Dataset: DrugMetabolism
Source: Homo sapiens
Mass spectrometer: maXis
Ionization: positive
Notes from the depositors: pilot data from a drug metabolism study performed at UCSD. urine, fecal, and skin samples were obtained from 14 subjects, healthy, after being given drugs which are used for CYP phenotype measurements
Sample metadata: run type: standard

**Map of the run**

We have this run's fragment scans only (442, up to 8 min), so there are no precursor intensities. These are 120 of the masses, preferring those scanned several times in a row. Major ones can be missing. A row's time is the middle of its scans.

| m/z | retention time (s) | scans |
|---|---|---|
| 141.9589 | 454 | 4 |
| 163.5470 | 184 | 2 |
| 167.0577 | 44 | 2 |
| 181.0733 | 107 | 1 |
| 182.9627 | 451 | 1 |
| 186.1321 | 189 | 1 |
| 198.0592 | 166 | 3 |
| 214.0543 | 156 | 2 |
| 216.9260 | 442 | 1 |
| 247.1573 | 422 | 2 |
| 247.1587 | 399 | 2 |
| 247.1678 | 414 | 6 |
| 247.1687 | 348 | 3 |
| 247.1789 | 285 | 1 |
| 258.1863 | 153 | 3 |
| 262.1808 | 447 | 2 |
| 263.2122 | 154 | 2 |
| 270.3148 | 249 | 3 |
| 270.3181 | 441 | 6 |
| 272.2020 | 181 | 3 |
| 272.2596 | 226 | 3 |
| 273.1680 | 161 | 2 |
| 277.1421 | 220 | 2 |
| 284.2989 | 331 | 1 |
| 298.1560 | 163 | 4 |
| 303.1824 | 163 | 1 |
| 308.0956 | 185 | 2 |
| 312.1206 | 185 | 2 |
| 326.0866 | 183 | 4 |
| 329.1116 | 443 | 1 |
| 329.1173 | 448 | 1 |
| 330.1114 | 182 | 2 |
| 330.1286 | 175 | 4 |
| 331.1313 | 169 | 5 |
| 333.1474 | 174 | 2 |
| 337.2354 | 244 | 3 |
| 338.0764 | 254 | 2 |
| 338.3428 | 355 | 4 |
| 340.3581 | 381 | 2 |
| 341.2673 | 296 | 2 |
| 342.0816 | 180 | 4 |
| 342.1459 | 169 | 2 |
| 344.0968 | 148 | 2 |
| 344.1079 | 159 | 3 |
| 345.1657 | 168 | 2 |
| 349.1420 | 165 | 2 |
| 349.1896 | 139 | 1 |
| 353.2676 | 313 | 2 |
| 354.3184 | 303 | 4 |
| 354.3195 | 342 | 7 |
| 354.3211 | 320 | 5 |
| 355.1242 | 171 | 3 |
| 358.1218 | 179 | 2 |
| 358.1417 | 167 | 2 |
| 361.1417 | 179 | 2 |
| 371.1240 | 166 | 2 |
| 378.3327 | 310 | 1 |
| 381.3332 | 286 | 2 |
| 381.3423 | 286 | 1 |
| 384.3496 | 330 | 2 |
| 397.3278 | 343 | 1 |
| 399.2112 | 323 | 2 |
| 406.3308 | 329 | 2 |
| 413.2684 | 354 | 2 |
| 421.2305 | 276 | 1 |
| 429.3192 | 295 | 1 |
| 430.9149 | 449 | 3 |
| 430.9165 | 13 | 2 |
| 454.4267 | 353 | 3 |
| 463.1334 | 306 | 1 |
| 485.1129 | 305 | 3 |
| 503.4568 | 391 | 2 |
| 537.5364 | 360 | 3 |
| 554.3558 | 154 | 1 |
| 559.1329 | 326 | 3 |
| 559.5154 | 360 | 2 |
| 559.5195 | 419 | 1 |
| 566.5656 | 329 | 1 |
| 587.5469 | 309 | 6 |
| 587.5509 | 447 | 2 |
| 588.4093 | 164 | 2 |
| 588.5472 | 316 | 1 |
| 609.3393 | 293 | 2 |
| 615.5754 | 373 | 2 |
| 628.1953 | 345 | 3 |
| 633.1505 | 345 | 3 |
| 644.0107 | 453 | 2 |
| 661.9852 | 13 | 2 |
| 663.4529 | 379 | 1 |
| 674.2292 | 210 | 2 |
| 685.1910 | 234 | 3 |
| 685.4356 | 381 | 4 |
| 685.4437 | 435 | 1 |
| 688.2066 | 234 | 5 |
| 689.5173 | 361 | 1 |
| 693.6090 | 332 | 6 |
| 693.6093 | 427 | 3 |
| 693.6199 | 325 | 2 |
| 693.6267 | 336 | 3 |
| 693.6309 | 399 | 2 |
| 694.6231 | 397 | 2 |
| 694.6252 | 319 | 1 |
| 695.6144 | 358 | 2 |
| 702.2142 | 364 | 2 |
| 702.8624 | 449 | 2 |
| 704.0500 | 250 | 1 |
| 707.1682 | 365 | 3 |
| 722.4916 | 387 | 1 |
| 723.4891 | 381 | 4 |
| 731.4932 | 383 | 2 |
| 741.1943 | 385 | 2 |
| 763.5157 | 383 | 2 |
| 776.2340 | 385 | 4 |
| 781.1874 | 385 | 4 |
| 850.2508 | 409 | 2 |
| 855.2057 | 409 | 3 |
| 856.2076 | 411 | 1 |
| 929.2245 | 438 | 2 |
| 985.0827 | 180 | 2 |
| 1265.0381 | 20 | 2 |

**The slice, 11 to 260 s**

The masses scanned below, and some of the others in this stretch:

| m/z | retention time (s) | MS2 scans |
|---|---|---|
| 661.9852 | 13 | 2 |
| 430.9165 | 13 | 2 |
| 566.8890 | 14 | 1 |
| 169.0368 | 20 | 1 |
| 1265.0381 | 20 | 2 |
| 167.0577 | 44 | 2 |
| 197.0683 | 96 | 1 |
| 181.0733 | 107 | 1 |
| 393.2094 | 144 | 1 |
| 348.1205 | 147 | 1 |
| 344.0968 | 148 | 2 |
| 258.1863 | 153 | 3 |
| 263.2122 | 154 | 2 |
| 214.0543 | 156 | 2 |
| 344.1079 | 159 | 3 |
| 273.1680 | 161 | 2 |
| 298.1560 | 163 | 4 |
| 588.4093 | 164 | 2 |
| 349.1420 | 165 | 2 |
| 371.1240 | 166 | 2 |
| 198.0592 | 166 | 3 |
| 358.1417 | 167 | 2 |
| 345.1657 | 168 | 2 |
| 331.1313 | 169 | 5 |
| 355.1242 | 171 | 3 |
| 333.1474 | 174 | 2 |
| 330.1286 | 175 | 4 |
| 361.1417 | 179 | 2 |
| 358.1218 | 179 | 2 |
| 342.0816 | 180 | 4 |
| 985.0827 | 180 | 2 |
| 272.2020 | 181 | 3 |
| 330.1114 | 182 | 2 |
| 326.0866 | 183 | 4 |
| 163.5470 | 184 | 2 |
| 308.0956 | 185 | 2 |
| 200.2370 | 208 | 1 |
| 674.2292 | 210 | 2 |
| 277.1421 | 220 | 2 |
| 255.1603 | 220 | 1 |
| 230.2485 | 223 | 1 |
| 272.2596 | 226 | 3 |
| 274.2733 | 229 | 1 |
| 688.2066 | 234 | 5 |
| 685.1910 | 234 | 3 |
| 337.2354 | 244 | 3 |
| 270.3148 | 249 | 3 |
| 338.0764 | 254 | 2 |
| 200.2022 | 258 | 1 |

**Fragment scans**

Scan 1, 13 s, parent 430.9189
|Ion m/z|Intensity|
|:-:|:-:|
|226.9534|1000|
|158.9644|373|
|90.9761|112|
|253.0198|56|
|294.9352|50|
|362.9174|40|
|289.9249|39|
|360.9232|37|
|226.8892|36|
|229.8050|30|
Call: Likely inorganic or metal-containing ion. (p = 0.80)

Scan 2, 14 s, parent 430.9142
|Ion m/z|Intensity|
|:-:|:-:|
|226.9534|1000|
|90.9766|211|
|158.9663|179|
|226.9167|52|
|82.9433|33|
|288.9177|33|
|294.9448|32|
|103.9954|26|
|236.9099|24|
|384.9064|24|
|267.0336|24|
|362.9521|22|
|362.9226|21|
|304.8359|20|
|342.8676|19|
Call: Likely salt cluster ion. (p = 0.80)

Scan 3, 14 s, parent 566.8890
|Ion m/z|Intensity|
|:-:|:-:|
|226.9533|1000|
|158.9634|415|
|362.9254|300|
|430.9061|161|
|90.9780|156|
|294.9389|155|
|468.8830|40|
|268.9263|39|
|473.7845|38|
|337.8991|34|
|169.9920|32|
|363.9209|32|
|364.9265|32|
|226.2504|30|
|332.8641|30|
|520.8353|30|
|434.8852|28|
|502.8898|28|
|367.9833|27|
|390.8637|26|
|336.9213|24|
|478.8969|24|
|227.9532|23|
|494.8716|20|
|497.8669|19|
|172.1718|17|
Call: Likely salt cluster ion. (p = 0.80)

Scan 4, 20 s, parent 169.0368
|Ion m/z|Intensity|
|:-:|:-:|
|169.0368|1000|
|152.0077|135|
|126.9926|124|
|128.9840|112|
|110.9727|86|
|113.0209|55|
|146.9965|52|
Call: Ion formula probably C5H5N4O3+. A better scan would help confirm this.

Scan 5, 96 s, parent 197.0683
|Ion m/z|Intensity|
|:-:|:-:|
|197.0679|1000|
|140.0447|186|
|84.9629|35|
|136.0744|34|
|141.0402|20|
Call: Ion C7H9N4O3+, likely [M+H]+ of C7H8N4O3; structure open. A better scan would help confirm this. (p = 0.71).
Chance of each structure for C7H8N4O3 [M+H]+: 37% 1,7-dimethyluric acid, Cn1c(=O)[nH]c2[nH]c(=O)n(C)c2c1=O | 63% none of these
Peaks: 197.0679: precursor | 141.0402: C4H5N4O2+ loss of C3H4O | 140.0447: C5H6N3O2+ loss of C2H3NO

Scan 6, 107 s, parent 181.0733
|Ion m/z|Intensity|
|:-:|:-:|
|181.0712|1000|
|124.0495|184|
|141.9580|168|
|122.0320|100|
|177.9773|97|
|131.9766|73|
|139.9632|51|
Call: Ion formula C7H9N4O2+; adduct and structure open. A better scan would help confirm this.

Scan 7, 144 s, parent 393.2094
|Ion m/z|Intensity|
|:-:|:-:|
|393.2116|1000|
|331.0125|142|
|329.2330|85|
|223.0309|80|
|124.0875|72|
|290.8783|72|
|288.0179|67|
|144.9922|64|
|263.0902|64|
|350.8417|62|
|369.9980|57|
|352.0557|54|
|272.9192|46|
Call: Ion formula C16H34NaO9+; adduct and structure open. This ion alone may not settle the call.

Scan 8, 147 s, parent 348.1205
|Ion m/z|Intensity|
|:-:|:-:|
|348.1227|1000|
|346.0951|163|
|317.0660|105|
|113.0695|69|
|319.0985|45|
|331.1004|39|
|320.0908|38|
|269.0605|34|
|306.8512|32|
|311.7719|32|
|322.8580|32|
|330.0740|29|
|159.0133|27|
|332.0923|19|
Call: Ion formula probably C21H18NO4+. A better scan would help confirm this.

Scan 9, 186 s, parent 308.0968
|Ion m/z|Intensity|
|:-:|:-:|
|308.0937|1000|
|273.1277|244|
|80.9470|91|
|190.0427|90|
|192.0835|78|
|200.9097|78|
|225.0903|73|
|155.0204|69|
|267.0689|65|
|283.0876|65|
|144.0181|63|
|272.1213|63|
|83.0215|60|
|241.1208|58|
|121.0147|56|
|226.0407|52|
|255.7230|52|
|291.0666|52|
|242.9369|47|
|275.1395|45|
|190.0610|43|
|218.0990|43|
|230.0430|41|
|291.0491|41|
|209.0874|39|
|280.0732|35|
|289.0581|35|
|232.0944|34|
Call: Ion formula probably C18H15ClN3+. A better scan would help confirm this.

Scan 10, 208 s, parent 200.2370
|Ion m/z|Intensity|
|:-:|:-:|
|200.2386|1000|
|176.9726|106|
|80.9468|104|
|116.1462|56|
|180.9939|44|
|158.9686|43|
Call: Ion formula probably C13H30N+.

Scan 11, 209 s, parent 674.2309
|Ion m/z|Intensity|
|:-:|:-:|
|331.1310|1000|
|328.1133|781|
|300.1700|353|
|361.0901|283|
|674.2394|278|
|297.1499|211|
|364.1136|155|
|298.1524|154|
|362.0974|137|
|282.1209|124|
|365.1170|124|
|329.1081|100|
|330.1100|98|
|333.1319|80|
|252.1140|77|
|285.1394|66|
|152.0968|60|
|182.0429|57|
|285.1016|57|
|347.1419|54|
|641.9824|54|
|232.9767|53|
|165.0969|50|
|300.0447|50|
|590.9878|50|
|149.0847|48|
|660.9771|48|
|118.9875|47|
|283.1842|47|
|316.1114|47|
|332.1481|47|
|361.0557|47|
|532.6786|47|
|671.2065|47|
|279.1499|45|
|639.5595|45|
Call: Tentative formulas, best first: C29H40NO17+, score 0.25. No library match.

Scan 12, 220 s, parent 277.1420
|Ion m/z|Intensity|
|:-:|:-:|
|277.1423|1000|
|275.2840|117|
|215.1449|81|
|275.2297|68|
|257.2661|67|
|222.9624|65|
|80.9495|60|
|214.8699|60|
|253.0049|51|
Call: Ion formula probably C16H21O4+. A better scan would help confirm this.

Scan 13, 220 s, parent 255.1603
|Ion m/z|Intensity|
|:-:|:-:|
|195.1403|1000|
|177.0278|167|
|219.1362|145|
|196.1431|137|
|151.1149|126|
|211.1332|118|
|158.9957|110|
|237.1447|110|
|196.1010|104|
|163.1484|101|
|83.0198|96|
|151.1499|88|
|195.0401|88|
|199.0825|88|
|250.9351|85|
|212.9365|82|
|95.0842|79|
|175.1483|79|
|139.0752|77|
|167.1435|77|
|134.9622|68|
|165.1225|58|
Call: Ion formula C14H23O4+; adduct and structure open. A better scan would help confirm this. Some main peaks are unassigned, so the spectrum may be mixed.

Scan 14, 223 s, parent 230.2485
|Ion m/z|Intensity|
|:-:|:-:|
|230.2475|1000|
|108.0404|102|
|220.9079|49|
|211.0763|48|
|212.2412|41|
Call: Ion formula probably C14H32NO+. A better scan would help confirm this.

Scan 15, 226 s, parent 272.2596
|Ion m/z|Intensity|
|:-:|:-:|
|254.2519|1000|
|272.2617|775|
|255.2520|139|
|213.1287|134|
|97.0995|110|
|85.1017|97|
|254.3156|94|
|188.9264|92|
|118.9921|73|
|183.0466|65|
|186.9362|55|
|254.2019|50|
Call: By mass alone: 97.0995 C7H13+, 85.1017 C6H13+. No formula scored well. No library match.

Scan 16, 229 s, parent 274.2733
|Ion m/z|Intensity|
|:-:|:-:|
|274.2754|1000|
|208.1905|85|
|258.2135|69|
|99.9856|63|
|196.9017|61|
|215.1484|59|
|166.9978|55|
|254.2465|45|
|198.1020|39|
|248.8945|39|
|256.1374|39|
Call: Ion formula probably C16H36NO2+. A better scan would help confirm this.

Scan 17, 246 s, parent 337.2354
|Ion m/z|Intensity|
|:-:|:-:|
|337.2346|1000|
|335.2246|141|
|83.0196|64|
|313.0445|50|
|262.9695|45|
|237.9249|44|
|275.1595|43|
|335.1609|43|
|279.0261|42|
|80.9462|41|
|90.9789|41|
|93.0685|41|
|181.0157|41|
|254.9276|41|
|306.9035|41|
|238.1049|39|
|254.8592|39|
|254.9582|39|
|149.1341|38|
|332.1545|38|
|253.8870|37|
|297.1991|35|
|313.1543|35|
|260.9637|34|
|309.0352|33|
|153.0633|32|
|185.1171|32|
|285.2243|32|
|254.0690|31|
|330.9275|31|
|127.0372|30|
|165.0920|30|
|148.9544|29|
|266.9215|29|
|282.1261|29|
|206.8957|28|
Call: Ion formula probably C20H33O4+. A better scan would help confirm this.

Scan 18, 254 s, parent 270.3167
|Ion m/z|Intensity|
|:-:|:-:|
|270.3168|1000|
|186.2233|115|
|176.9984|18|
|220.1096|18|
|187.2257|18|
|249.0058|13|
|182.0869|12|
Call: Ion formula C18H40N+; adduct and structure open. A better scan would help confirm this.

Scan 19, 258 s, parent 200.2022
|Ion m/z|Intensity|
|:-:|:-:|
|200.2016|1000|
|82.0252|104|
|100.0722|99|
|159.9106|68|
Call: Ion formula probably C12H26NO+. A better scan would help confirm this.

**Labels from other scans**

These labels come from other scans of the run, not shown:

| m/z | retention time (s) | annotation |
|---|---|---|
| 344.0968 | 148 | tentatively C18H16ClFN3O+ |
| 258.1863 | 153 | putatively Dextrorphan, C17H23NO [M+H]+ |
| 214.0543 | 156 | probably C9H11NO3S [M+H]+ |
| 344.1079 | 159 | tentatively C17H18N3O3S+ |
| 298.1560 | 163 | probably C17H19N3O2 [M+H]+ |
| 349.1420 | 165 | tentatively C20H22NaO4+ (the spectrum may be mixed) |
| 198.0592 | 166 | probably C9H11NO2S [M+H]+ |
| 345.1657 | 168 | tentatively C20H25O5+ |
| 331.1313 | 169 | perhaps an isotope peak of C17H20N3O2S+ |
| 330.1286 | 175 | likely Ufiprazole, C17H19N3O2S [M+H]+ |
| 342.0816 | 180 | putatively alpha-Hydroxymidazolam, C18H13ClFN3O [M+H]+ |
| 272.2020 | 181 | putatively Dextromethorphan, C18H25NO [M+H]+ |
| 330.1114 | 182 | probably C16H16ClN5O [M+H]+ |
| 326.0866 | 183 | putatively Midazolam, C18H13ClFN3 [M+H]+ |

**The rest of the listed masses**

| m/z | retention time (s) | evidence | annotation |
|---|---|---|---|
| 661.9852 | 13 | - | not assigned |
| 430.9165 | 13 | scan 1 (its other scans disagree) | probably an inorganic or metal-containing ion |
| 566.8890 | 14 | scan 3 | probably a salt cluster ion |
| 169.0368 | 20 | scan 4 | tentatively C5H5N4O3+ |
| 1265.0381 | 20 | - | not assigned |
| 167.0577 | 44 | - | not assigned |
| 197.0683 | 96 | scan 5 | probably C7H8N4O3 [M+H]+ |
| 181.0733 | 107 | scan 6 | probably C7H9N4O2+ |
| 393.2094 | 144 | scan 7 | probably C16H34NaO9+ |
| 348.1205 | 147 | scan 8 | tentatively C21H18NO4+ |
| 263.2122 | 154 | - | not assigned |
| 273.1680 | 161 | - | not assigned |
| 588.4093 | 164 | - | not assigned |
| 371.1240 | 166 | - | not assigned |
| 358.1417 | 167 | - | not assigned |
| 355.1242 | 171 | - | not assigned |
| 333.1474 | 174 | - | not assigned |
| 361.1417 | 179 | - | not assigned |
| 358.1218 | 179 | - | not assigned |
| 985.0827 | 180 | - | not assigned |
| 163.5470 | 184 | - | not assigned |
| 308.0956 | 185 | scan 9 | tentatively C18H15ClN3+ |
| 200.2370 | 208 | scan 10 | tentatively C13H30N+ |
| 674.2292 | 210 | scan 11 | not assigned |
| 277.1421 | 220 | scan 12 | tentatively C16H21O4+ |
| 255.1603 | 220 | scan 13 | probably C14H23O4+ (the spectrum may be mixed) |
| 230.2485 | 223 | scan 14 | tentatively C14H32NO+ |
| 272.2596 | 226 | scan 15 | not assigned |
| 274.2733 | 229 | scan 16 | tentatively C16H36NO2+ |
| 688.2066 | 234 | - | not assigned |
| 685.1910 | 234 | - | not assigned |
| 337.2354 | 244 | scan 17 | tentatively C20H33O4+ |
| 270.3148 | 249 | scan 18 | probably C18H40N+ |
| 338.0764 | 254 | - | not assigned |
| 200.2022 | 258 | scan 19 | tentatively C12H26NO+ |